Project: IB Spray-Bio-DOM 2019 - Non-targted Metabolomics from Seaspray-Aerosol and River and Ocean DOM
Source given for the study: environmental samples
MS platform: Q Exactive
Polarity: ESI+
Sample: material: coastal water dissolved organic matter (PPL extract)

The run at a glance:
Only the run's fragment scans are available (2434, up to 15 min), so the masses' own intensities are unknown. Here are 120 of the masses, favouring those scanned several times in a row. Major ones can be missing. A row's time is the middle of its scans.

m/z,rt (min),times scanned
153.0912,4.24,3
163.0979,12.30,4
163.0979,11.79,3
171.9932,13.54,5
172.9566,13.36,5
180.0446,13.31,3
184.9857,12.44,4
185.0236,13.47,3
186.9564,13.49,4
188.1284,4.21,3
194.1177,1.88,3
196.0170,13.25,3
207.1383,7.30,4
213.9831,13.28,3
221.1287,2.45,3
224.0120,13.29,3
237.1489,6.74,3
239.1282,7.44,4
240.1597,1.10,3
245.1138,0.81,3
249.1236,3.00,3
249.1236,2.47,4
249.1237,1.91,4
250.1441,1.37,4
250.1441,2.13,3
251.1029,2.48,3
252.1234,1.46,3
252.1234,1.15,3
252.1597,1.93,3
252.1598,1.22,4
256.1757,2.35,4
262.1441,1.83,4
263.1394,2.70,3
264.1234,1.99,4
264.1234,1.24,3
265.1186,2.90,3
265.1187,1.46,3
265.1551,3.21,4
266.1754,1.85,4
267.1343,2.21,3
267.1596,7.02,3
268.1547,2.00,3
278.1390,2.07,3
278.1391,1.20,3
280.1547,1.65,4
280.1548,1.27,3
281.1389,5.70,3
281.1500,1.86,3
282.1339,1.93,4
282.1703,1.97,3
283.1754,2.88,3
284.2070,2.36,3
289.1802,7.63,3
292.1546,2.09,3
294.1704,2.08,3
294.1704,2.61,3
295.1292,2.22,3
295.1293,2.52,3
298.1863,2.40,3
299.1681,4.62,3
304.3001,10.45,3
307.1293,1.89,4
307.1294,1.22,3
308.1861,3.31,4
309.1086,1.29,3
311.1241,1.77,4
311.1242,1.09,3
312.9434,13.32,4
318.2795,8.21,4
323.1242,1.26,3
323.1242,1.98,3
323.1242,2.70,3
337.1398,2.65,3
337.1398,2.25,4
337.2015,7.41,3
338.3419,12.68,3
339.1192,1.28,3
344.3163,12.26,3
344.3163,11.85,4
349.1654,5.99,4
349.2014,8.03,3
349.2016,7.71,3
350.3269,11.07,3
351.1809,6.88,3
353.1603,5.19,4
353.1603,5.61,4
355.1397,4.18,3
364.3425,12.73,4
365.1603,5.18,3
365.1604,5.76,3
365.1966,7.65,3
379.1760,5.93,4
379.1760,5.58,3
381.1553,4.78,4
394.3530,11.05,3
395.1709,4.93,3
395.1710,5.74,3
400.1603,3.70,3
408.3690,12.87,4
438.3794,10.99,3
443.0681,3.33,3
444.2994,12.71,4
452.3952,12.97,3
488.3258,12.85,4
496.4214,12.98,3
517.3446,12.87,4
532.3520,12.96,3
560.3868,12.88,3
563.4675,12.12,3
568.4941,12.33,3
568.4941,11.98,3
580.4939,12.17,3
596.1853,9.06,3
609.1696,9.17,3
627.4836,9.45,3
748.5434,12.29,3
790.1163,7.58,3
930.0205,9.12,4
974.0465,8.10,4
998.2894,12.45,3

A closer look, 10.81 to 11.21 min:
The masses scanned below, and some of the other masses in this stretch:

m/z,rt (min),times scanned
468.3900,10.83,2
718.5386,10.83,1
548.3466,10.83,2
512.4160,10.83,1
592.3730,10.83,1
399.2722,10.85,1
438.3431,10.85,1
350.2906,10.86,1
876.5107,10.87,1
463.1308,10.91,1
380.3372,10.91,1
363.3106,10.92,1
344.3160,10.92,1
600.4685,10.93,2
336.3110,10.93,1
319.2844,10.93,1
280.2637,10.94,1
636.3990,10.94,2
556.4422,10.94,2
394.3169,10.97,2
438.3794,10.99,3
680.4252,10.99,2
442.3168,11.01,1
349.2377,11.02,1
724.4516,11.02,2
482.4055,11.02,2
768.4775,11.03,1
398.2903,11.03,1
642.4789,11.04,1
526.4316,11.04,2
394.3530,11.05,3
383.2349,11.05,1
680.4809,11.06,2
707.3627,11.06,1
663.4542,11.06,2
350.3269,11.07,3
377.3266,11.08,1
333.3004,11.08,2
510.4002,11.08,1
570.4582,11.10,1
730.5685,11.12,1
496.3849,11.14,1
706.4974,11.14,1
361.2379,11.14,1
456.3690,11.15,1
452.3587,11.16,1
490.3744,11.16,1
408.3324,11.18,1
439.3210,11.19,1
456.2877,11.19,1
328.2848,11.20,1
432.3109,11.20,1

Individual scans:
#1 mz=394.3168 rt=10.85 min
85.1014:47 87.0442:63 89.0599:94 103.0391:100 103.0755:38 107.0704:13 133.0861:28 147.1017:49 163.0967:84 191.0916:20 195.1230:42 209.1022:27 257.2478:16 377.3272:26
Likely formula C20H40O6 ([M+NH4]+, ion C20H44NO6+). (p = 0.92).
Assigned peaks:
257.2478 = C16H33O2+
209.1022 = C8H17O6+
195.1230 = C8H19O5+
191.0916 = C8H15O5+
163.0967 = C7H15O4+
147.1017 = C7H15O3+
133.0861 = C6H13O3+
107.0704 = C4H11O3+
103.0755 = C5H11O2+
103.0391 = C4H7O3+
89.0599 = C4H9O2+
87.0442 = C4H7O2+
85.1014 = C6H13+
Ranked candidates for C20H40O6 [M+NH4]+:
2-[2-[2-(2-dodecoxyethoxy)ethoxy]ethoxy]acetic acid, CCCCCCCCCCCCOCCOCCOCCOCC(=O)O, p=37%
other, p=63%

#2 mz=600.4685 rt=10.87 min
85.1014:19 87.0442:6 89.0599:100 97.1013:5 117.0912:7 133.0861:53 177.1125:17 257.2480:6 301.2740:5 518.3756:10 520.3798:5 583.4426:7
Ion formula C30H66NO10+; adduct and structure open. (p = 1.00). Class: Organooxygen compounds.
Assigned peaks:
583.4426 = C30H63O10+ (loss of NH3)
301.2740 = C18H37O3+
257.2480 = C16H33O2+
177.1125 = C8H17O4+
133.0861 = C6H13O3+
117.0912 = C6H13O2+
97.1013 = C7H13+
89.0599 = C4H9O2+
87.0442 = C4H7O2+
85.1014 = C6H13+

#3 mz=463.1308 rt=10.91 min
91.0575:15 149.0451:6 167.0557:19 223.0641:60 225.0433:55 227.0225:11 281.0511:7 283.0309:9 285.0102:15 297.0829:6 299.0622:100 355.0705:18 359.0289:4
Likely siloxane background ion. (p = 0.92)

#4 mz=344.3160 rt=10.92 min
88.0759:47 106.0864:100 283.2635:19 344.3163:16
Likely N,N-bis(2-hydroxyethyl)hexadecanamide, CCCCCCCCCCCCCCCC(=O)N(CCO)CCO or a close isomer (C20H41NO3, [M+H]+). (p = 0.78). Class: Fatty Acyls.
Assigned peaks:
344.3163 = precursor
283.2635 = C18H35O2+ (loss of C2H7NO)
106.0864 = C4H12NO2+
88.0759 = C4H10NO+

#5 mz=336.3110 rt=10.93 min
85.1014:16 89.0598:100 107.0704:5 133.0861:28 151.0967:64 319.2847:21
Likely Triethylene Glycol Monododecyl Ether, CCCCCCCCCCCCOCCOCCOCCO or a close isomer (C18H38O4, [M+NH4]+). (p = 0.72). Class: Organooxygen compounds.
Assigned peaks:
319.2847 = C18H39O4+ (loss of NH3)
151.0967 = C6H15O4+
107.0704 = C4H11O3+
85.1014 = C6H13+

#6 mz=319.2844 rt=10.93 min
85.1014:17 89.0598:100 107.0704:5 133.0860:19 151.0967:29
Elutes with scan 5, and together they fit one molecule, C18H38O4, as [M+NH4]+ there and [M+H]+ here. Neutral formula C18H38O4 ([M+H]+); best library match Triethylene Glycol Monododecyl Ether, SMILES CCCCCCCCCCCCOCCOCCOCCO. Branching and double-bond position are not determined by this spectrum.
Assigned peaks:
151.0967 = C6H15O4+
107.0704 = C4H11O3+
85.1014 = C6H13+

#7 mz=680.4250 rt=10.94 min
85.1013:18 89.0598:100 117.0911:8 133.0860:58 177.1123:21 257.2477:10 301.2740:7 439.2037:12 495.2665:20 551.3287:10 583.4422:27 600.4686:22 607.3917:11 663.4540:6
Tentatively CCCCCCCCCCCCOCCOCCOCCOCCOCCOCCOCCOCCOCCOS(=O)(=O)O or a related isomer (C30H62O13S, [M+NH4]+). (p = 0.59). Class: Organic sulfuric acids and derivatives.
Assigned peaks:
583.4422 = C30H63O10+ (loss of H3NO3S)
301.2740 = C18H37O3+
257.2477 = C16H33O2+
177.1123 = C8H17O4+
133.0860 = C6H13O3+
117.0911 = C6H13O2+
89.0598 = C4H9O2+
85.1013 = C6H13+

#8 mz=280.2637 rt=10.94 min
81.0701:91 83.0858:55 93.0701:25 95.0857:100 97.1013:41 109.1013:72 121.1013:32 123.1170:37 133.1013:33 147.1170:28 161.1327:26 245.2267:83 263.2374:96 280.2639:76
Ion formula C18H34NO+; adduct and structure open. (p = 0.99). Class: Fatty Acyls.
Assigned peaks:
280.2639 = precursor
263.2374 = C18H31O+ (loss of NH3)
245.2267 = C18H29+ (loss of H2O + NH3)
147.1170 = C11H15+
133.1013 = C10H13+
123.1170 = C9H15+
121.1013 = C9H13+
109.1013 = C8H13+
97.1013 = C7H13+
95.0857 = C7H11+
93.0701 = C7H9+
83.0858 = C6H11+
81.0701 = C6H9+

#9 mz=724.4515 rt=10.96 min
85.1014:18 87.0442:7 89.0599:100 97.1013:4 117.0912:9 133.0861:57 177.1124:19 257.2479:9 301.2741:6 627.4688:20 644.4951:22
Tentatively CCCCCCCCCCCCOCCOCCOCCOCCOCCOCCOCCOCCOCCOCCOS(=O)(=O)O or a related isomer (C32H66O14S, [M+NH4]+). (p = 0.66). Class: Organic sulfuric acids and derivatives.
Assigned peaks:
627.4688 = C32H67O11+ (loss of H3NO3S)
301.2741 = C18H37O3+
257.2479 = C16H33O2+
177.1124 = C8H17O4+
133.0861 = C6H13O3+
117.0912 = C6H13O2+
97.1013 = C7H13+
89.0599 = C4H9O2+
87.0442 = C4H7O2+
85.1014 = C6H13+

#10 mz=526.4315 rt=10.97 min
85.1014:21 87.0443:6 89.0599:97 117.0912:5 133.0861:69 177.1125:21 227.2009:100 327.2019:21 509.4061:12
Likely formula C27H56O8 ([M+NH4]+, ion C27H60NO8+). (p = 0.93). Class: Organooxygen compounds.
Assigned peaks:
509.4061 = C27H57O8+ (loss of NH3)
327.2019 = C14H31O8+
227.2009 = C14H27O2+
117.0912 = C6H13O2+
87.0443 = C4H7O2+
85.1014 = C6H13+
Ranked candidates for C27H56O8 [M+NH4]+:
CCCCCCCCCCCCCOCCOCCOCCOCCOCCOCCOCCO, p=45%
CC(C)CCCCCCCCCCOCCOCCOCCOCCOCCOCCOCCO, p=6%
other, p=49%

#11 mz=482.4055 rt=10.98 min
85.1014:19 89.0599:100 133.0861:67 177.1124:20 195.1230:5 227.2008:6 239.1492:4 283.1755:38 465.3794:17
Likely formula C25H52O7 ([M+NH4]+, ion C25H56NO7+). (p = 0.90). Class: Organooxygen compounds.
Assigned peaks:
465.3794 = C25H53O7+ (loss of NH3)
283.1755 = C12H27O7+
239.1492 = C10H23O6+
227.2008 = C14H27O2+
195.1230 = C8H19O5+
85.1014 = C6H13+
Ranked candidates for C25H52O7 [M+NH4]+:
CCCCCCCCCCCCCOCCOCCOCCOCCOCCOCCO, p=28%
CCCCCCCCCCCC(C)OCCOCCOCCOCCOCCOCCO (in silico), p=6%
other, p=66%

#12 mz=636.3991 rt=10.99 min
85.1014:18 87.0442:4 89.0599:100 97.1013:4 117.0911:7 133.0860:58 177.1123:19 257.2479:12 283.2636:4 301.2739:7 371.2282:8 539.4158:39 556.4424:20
Likely CCCCCCCCCCCCOCCOCCOCCOCCOCCOCCOCCOCCOS(=O)(=O)O or a close isomer (C28H58O12S, [M+NH4]+). (p = 0.72). Class: Organic sulfuric acids and derivatives.
Assigned peaks:
539.4158 = C28H59O9+ (loss of H3NO3S)
371.2282 = C16H35O9+
301.2739 = C18H37O3+
283.2636 = C18H35O2+
257.2479 = C16H33O2+
177.1123 = C8H17O4+
133.0860 = C6H13O3+
117.0911 = C6H13O2+
97.1013 = C7H13+
89.0599 = C4H9O2+
87.0442 = C4H7O2+
85.1014 = C6H13+

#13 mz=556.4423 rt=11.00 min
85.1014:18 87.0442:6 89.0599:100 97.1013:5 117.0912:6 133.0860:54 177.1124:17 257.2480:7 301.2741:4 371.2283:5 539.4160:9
Ion formula C28H62NO9+; adduct and structure open. (p = 1.00). Class: Organooxygen compounds.
Assigned peaks:
539.4160 = C28H59O9+ (loss of NH3)
371.2283 = C16H35O9+
301.2741 = C18H37O3+
257.2480 = C16H33O2+
177.1124 = C8H17O4+
133.0860 = C6H13O3+
117.0912 = C6H13O2+
97.1013 = C7H13+
89.0599 = C4H9O2+
87.0442 = C4H7O2+
85.1014 = C6H13+

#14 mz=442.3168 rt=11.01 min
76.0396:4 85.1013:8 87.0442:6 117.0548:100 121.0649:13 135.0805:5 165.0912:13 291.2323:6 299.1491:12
Tentatively CCCCCCCCCc1ccc(OCCOCCOCCOCC(=O)OC)cc1 or a related isomer (C24H40O6, [M+NH4]+). (p = 0.52). Class: Phenol ethers.
Assigned peaks:
299.1491 = C15H23O6+
291.2323 = C19H31O2+
165.0912 = C10H13O2+
135.0805 = C9H11O+
121.0649 = C8H9O+
117.0548 = C5H9O3+
87.0442 = C4H7O2+
85.1013 = C6H13+
Ranked candidates for C24H40O6 [M+NH4]+:
CCCCCCCCCc1ccc(OCCOCCOCCOCC(=O)OC)cc1, p=43%
CCCCCCC(C)(C)c1ccc(OCCOCCOCCOCC(=O)OC)cc1 (in silico), p=4%
other, p=53%

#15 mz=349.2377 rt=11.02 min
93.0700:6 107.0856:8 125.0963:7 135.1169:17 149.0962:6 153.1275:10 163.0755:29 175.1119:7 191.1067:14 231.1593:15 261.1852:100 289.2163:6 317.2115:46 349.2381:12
Likely formula C21H32O4 ([M+H]+, ion C21H33O4+). (p = 0.90).
Assigned peaks:
349.2381 = precursor
317.2115 = C20H29O3+ (loss of CH4O)
289.2163 = C19H29O2+ (loss of C2H4O2)
261.1852 = C17H25O2+ (loss of C4H8O2)
231.1593 = C12H23O4+
191.1067 = C12H15O2+
175.1119 = C12H15O+
163.0755 = C10H11O2+
153.1275 = C10H17O+
149.0962 = C10H13O+
135.1169 = C10H15+
125.0963 = C8H13O+
107.0856 = C8H11+
93.0700 = C7H9+

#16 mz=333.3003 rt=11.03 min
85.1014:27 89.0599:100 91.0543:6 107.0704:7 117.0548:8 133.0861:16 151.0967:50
Tentatively 2-[2-(2-tridecoxyethoxy)ethoxy]ethanol, CCCCCCCCCCCCCOCCOCCOCCO or a related isomer (C19H40O4, [M+H]+). (p = 0.61). Class: Organooxygen compounds.
Assigned peaks:
151.0967 = C6H15O4+
117.0548 = C5H9O3+
107.0704 = C4H11O3+
91.0543 = C7H7+
85.1014 = C6H13+

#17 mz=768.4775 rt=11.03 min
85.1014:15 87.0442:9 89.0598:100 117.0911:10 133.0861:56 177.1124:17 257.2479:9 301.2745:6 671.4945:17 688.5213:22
Tentatively CCCCCCCCCCCCOCCOCCOCCOCCOCCOCCOCCOCCOCCOCCOCCOS(=O)(=O)O or a related isomer (C34H70O15S, [M+NH4]+). (p = 0.51).
Assigned peaks:
671.4945 = C34H71O12+ (loss of H3NO3S)
301.2745 = C18H37O3+
257.2479 = C16H33O2+
177.1124 = C8H17O4+
133.0861 = C6H13O3+
117.0911 = C6H13O2+
89.0598 = C4H9O2+
87.0442 = C4H7O2+
85.1014 = C6H13+
Ranked candidates for C34H70O15S [M+NH4]+:
CCCCCCCCCCCCOCCOCCOCCOCCOCCOCCOCCOCCOCCOCCOCCOS(=O)(=O)O, p=29%
other, p=71%

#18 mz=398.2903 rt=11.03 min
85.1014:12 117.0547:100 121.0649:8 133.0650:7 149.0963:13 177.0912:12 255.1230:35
Ion formula C22H40NO5+; adduct and structure open. (p = 1.00). Class: Phenol ethers.
Assigned peaks:
255.1230 = C13H19O5+
177.0912 = C11H13O2+
149.0963 = C10H13O+
133.0650 = C9H9O+
121.0649 = C8H9O+
117.0547 = C5H9O3+
85.1014 = C6H13+

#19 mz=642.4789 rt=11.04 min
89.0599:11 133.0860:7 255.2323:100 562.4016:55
Likely formula C32H64O11 ([M+NH4]+, ion C32H68NO11+). (p = 0.97).
Assigned peaks:
255.2323 = C16H31O2+
133.0860 = C6H13O3+
89.0599 = C4H9O2+
Ranked candidates for C32H64O11 [M+NH4]+:
CCCCCCCCCCCCCC(=O)OCCOCCOCCOCCOCCOCCOCCOCCOCCO, p=43%
other, p=57%

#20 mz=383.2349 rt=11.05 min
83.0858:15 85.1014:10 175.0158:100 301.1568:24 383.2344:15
Small ions: 85.1014 C6H13+, 83.0858 C6H11+. Tentative formulas, best first: C21H36O4P+, score 0.39. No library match.

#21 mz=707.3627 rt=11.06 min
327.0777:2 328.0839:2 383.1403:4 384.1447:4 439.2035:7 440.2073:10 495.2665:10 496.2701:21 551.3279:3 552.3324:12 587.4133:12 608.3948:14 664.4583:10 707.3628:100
Elutes with scan 7, and together they fit one molecule, C30H62O13S, as [M+NH4]+ there and [M+2Na-H]+ here. From this scan alone: No formula scored well. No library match.

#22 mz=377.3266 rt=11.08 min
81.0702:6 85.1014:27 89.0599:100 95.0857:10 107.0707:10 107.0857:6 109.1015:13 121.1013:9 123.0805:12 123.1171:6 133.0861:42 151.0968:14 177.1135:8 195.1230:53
Tentatively 2-[2-[2-(2-tridecoxyethoxy)ethoxy]ethoxy]ethanol, CCCCCCCCCCCCCOCCOCCOCCOCCO or a related isomer (C21H44O5, [M+H]+). (p = 0.60). Class: Organooxygen compounds.
Assigned peaks:
195.1230 = C8H19O5+
151.0968 = C6H15O4+
123.1171 = C9H15+
123.0805 = C8H11O+
121.1013 = C9H13+
109.1015 = C8H13+
107.0857 = C8H11+
107.0707 = C4H11O3+
95.0857 = C7H11+
85.1014 = C6H13+
81.0702 = C6H9+

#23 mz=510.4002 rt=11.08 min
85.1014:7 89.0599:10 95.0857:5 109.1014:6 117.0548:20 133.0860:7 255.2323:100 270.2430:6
Likely formula C26H52O8 ([M+NH4]+, ion C26H56NO8+). (p = 0.98).
Assigned peaks:
270.2430 = C16H32NO2+
255.2323 = C16H31O2+
133.0860 = C6H13O3+
117.0548 = C5H9O3+
109.1014 = C8H13+
95.0857 = C7H11+
89.0599 = C4H9O2+
85.1014 = C6H13+
Ranked candidates for C26H52O8 [M+NH4]+:
CCCCCCCCCCCCCC(=O)OCCOCCOCCOCCOCCOCCO, p=10%
other, p=90%

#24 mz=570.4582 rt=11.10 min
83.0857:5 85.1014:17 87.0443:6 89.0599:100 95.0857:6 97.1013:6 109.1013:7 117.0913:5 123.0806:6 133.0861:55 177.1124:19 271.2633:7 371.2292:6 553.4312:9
Likely formula C29H60O9 ([M+NH4]+, ion C29H64NO9+). (p = 0.96). Class: Organooxygen compounds.
Assigned peaks:
553.4312 = C29H61O9+ (loss of NH3)
371.2292 = C16H35O9+
271.2633 = C17H35O2+
177.1124 = C8H17O4+
133.0861 = C6H13O3+
123.0806 = C8H11O+
117.0913 = C6H13O2+
109.1013 = C8H13+
97.1013 = C7H13+
95.0857 = C7H11+
89.0599 = C4H9O2+
87.0443 = C4H7O2+
85.1014 = C6H13+
83.0857 = C6H11+

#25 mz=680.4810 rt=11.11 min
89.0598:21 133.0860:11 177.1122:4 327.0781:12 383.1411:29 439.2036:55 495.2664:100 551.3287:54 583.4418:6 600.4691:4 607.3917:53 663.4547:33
Likely Tris(2,4-di-tert-butylphenyl)phosphate, CC(C)(C)c1ccc(OP(=O)(Oc2ccc(C(C)(C)C)cc2C(C)(C)C)Oc2ccc(C(C)(C)C)cc2C(C)(C)C)c(C(C)(C)C)c1 (C42H63O4P, [M+NH4]+). (p = 0.82). Class: Organic phosphoric acids and derivatives.
Assigned peaks:
663.4547 = C42H64O4P+ (loss of NH3)
607.3917 = C38H56O4P+ (loss of C4H11N)
551.3287 = C34H48O4P+
495.2664 = C30H40O4P+
439.2036 = C26H32O4P+
383.1411 = C22H24O4P+
327.0781 = C18H16O4P+
Ranked candidates for C42H63O4P [M+NH4]+:
Tris(2,4-di-tert-butylphenyl)phosphate, CC(C)(C)c1ccc(OP(=O)(Oc2ccc(C(C)(C)C)cc2C(C)(C)C)Oc2ccc(C(C)(C)C)cc2C(C)(C)C)c(C(C)(C)C)c1, p=82%
other, p=18%

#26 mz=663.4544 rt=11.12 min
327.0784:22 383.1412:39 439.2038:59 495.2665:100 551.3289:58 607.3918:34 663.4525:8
Appears at about the same time as scan 25, and together they fit one molecule, C42H63O4P, as [M+NH4]+ there and [M+H]+ here. Neutral formula C42H63O4P ([M+H]+); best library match Tris(2,4-di-tert-butylphenyl)phosphate, SMILES CC(C)(C)c1ccc(OP(=O)(Oc2ccc(C(C)(C)C)cc2C(C)(C)C)Oc2ccc(C(C)(C)C)cc2C(C)(C)C)c(C(C)(C)C)c1. Belongs to Organic acids and derivatives / Organic phosphoric acids and derivatives.
Assigned peaks:
663.4525 = precursor
607.3918 = C38H56O4P+ (loss of C4H8)
551.3289 = C34H48O4P+
495.2665 = C30H40O4P+
439.2038 = C26H32O4P+
383.1412 = C22H24O4P+

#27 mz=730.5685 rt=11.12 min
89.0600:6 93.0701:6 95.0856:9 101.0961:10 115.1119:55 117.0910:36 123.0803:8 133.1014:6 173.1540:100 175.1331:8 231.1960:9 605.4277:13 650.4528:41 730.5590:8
Ion formula probably C37H80NO12+. (p = 0.56).
Assigned peaks:
231.1960 = C13H27O3+
175.1331 = C9H19O3+
173.1540 = C10H21O2+
133.1014 = C10H13+
123.0803 = C8H11O+
117.0910 = C6H13O2+
115.1119 = C7H15O+
101.0961 = C6H13O+
95.0856 = C7H11+
93.0701 = C7H9+
89.0600 = C4H9O2+

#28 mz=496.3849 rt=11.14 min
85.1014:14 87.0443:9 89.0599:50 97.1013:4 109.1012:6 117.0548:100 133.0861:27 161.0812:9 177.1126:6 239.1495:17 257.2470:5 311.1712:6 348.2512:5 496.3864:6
Likely CCCCCCCCCCCCOCCOCCOCCOCCOCCOCC(=O)OC or a close isomer (C25H50O8, [M+NH4]+). (p = 0.72). Class: Carboxylic acids and derivatives.
Assigned peaks:
496.3864 = precursor
311.1712 = C13H27O8+
257.2470 = C16H33O2+
239.1495 = C10H23O6+
177.1126 = C8H17O4+
161.0812 = C7H13O4+
133.0861 = C6H13O3+
117.0548 = C5H9O3+
109.1012 = C8H13+
97.1013 = C7H13+
89.0599 = C4H9O2+
87.0443 = C4H7O2+
85.1014 = C6H13+

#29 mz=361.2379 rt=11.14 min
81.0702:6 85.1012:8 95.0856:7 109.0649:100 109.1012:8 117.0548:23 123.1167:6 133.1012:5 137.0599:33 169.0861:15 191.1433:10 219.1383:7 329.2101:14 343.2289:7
Ion formula C22H33O4+; adduct and structure open. (p = 1.00).
Assigned peaks:
219.1383 = C14H19O2+
191.1433 = C13H19O+
169.0861 = C9H13O3+
137.0599 = C8H9O2+
133.1012 = C10H13+
123.1167 = C9H15+
117.0548 = C5H9O3+
109.1012 = C8H13+
109.0649 = C7H9O+
95.0856 = C7H11+
85.1012 = C6H13+
81.0702 = C6H9+

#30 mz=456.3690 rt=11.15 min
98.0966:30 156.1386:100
Ion formula probably C26H50NO5+. This scan alone may not settle the call. (p = 0.78).
Assigned peaks:
156.1386 = C9H18NO+

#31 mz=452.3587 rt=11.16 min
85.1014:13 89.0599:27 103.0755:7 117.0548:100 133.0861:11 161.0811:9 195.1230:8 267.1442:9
Tentatively CCCCCCCCCCCCOCCOCCOCCOCCOCC(=O)OC or a related isomer (C23H46O7, [M+NH4]+). (p = 0.60). Class: Carboxylic acids and derivatives.
Assigned peaks:
267.1442 = C11H23O7+
195.1230 = C8H19O5+
161.0811 = C7H13O4+
133.0861 = C6H13O3+
117.0548 = C5H9O3+
103.0755 = C5H11O2+
89.0599 = C4H9O2+
85.1014 = C6H13+

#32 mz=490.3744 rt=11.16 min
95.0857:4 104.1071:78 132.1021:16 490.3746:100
Likely LDGCC 16:0, CCCCCCCCCCCCCCCC(=O)OCC(O)COC(OCC[N+](C)(C)C)C(=O)[O-] or a close isomer (C26H51NO7, [M+H]+). (p = 0.80).
Assigned peaks:
490.3746 = precursor
132.1021 = C6H14NO2+
104.1071 = C5H14NO+
95.0857 = C7H11+

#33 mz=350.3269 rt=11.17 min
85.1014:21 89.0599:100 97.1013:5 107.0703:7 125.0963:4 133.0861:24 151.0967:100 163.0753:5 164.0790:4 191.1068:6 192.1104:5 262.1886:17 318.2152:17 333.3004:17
Appears at about the same time as scan 16, and together they fit one molecule, C19H40O4, as [M+H]+ there and [M+NH4]+ here. Tentatively 2-[2-(2-tridecoxyethoxy)ethoxy]ethanol, CCCCCCCCCCCCCOCCOCCOCCO or a related isomer (C19H40O4, [M+NH4]+). (p = 0.56). Class: Organooxygen compounds.
Assigned peaks:
333.3004 = C19H41O4+ (loss of NH3)
151.0967 = C6H15O4+
125.0963 = C8H13O+
107.0703 = C4H11O3+
97.1013 = C7H13+
85.1014 = C6H13+

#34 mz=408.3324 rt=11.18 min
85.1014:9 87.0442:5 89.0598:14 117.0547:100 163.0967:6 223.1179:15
Likely methyl 2-[2-[2-(2-dodecoxyethoxy)ethoxy]ethoxy]acetate, CCCCCCCCCCCCOCCOCCOCCOCC(=O)OC or a close isomer (C21H42O6, [M+NH4]+). (p = 0.73). Class: Carboxylic acids and derivatives.
Assigned peaks:
223.1179 = C9H19O6+
163.0967 = C7H15O4+
117.0547 = C5H9O3+
87.0442 = C4H7O2+
85.1014 = C6H13+

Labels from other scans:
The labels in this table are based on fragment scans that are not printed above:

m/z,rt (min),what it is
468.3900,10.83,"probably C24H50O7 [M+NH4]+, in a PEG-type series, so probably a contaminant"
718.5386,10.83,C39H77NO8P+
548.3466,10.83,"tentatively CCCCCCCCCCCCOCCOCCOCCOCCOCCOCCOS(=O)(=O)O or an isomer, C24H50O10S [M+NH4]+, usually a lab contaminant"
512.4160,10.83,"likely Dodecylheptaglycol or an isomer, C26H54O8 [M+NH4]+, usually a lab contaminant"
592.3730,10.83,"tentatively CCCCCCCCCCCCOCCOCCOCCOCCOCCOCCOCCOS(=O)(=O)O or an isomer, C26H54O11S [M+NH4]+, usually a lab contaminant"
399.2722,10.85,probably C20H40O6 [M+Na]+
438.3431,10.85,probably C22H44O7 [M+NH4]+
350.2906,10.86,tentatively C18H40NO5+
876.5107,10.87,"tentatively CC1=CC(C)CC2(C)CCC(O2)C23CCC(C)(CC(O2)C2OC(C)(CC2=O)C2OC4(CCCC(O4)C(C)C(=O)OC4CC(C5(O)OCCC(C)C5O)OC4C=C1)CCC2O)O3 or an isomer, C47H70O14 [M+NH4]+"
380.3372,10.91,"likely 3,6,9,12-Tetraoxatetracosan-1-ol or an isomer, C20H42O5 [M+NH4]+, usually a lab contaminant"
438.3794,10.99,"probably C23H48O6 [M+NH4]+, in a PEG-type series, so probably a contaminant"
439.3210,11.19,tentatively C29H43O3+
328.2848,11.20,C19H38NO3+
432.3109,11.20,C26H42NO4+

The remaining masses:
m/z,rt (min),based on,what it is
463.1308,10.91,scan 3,probably a siloxane background ion
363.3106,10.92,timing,"probably [M+H]+ of the molecule that gives 380.3372 (likely 3,6,9,12-Tetraoxatetracosan-1-ol or an isomer), usually a lab contaminant"
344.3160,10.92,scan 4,"likely N,N-bis(2-hydroxyethyl)hexadecanamide or an isomer, C20H41NO3 [M+H]+, usually a lab contaminant"
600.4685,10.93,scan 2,"C30H66NO10+, in a PEG-type series, so probably a contaminant"
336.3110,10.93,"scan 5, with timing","probably [M+NH4]+ of the molecule that gives 319.2844 (putatively Triethylene Glycol Monododecyl Ether or an isomer), usually a lab contaminant"
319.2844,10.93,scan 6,"putatively Triethylene Glycol Monododecyl Ether or an isomer, C18H38O4 [M+H]+, usually a lab contaminant"
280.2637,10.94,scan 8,C18H34NO+
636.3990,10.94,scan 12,"likely CCCCCCCCCCCCOCCOCCOCCOCCOCCOCCOCCOCCOS(=O)(=O)O or an isomer, C28H58O12S [M+NH4]+, usually a lab contaminant"
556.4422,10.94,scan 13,"C28H62NO9+, in a PEG-type series, so probably a contaminant"
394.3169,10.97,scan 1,probably C20H40O6 [M+NH4]+
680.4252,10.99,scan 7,"tentatively CCCCCCCCCCCCOCCOCCOCCOCCOCCOCCOCCOCCOCCOS(=O)(=O)O or an isomer, C30H62O13S [M+NH4]+, usually a lab contaminant"
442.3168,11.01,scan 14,"tentatively CCCCCCCCCc1ccc(OCCOCCOCCOCC(=O)OC)cc1 or an isomer, C24H40O6 [M+NH4]+, usually a lab contaminant"
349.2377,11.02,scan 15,probably C21H32O4 [M+H]+
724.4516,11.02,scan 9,"tentatively CCCCCCCCCCCCOCCOCCOCCOCCOCCOCCOCCOCCOCCOCCOS(=O)(=O)O or an isomer, C32H66O14S [M+NH4]+, usually a lab contaminant"
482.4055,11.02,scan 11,"probably C25H52O7 [M+NH4]+, in a PEG-type series, so probably a contaminant"
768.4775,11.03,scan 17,"tentatively CCCCCCCCCCCCOCCOCCOCCOCCOCCOCCOCCOCCOCCOCCOCCOS(=O)(=O)O or an isomer, C34H70O15S [M+NH4]+, usually a lab contaminant"
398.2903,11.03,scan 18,C22H40NO5+
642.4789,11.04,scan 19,probably C32H64O11 [M+NH4]+
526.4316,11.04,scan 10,"probably C27H56O8 [M+NH4]+, in a PEG-type series, so probably a contaminant"
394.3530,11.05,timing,"probably [M+NH4]+ of the molecule that gives 377.3266 (C21H44O5), usually a lab contaminant"
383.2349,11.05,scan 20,unknown
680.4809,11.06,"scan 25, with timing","probably [M+NH4]+ of the molecule that gives 663.4542 (putatively Tris(2,4-di-tert-butylphenyl)phosphate), usually a lab contaminant"
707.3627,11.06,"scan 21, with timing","probably [M+2Na-H]+ of the molecule that gives 680.4252 (C30H62O13S), usually a lab contaminant"
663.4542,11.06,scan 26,"putatively Tris(2,4-di-tert-butylphenyl)phosphate, C42H63O4P [M+H]+, usually a lab contaminant"
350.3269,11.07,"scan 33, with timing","probably [M+NH4]+ of the molecule that gives 333.3004 (tentatively 2-[2-(2-tridecoxyethoxy)ethoxy]ethanol or an isomer), usually a lab contaminant"
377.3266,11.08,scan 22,"tentatively 2-[2-[2-(2-tridecoxyethoxy)ethoxy]ethoxy]ethanol or an isomer, C21H44O5 [M+H]+, usually a lab contaminant"
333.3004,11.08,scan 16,"tentatively 2-[2-(2-tridecoxyethoxy)ethoxy]ethanol or an isomer, C19H40O4 [M+H]+, usually a lab contaminant"
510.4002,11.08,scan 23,probably C26H52O8 [M+NH4]+
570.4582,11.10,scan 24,"probably C29H60O9 [M+NH4]+, in a PEG-type series, so probably a contaminant"
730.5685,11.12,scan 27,tentatively C37H80NO12+
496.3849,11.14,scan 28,"likely CCCCCCCCCCCCOCCOCCOCCOCCOCCOCC(=O)OC or an isomer, C25H50O8 [M+NH4]+, usually a lab contaminant"
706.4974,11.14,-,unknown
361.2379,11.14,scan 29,C22H33O4+
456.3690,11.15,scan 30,tentatively C26H50NO5+
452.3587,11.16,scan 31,"tentatively CCCCCCCCCCCCOCCOCCOCCOCCOCC(=O)OC or an isomer, C23H46O7 [M+NH4]+, usually a lab contaminant"
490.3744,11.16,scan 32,"likely LDGCC 16:0 or an isomer, C26H51NO7 [M+H]+"
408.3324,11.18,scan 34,"likely methyl 2-[2-[2-(2-dodecoxyethoxy)ethoxy]ethoxy]acetate or an isomer, C21H42O6 [M+NH4]+, usually a lab contaminant"
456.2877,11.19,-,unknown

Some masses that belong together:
- At 10.91 min, 2 masses probably come from one molecule, likely 3,6,9,12-Tetraoxatetracosan-1-ol or an isomer (C20H42O5), usually a lab contaminant: 380.3372 [M+NH4]+ and 363.3106 [M+H]+.
- At 10.93 min, 2 masses probably come from one molecule, putatively Triethylene Glycol Monododecyl Ether or an isomer (C18H38O4), usually a lab contaminant: 319.2844 [M+H]+ and 336.3110 [M+NH4]+.
- At 10.99 min, 2 masses probably come from one molecule, tentatively CCCCCCCCCCCCOCCOCCOCCOCCOCCOCCOCCOCCOCCOS(=O)(=O)O or an isomer (C30H62O13S), usually a lab contaminant: 680.4252 [M+NH4]+ and 707.3627 [M+2Na-H]+.
- At 11.06 min, 2 masses probably come from one molecule, putatively Tris(2,4-di-tert-butylphenyl)phosphate (C42H63O4P), usually a lab contaminant: 663.4542 [M+H]+ and 680.4809 [M+NH4]+.
- At 11.08 min, 2 masses probably come from one molecule, tentatively 2-[2-[2-(2-tridecoxyethoxy)ethoxy]ethoxy]ethanol or an isomer (C21H44O5), usually a lab contaminant: 377.3266 [M+H]+ and 394.3530 [M+NH4]+.
- At 11.08 min, 2 masses probably come from one molecule, tentatively 2-[2-(2-tridecoxyethoxy)ethoxy]ethanol or an isomer (C19H40O4), usually a lab contaminant: 333.3004 [M+H]+ and 350.3269 [M+NH4]+.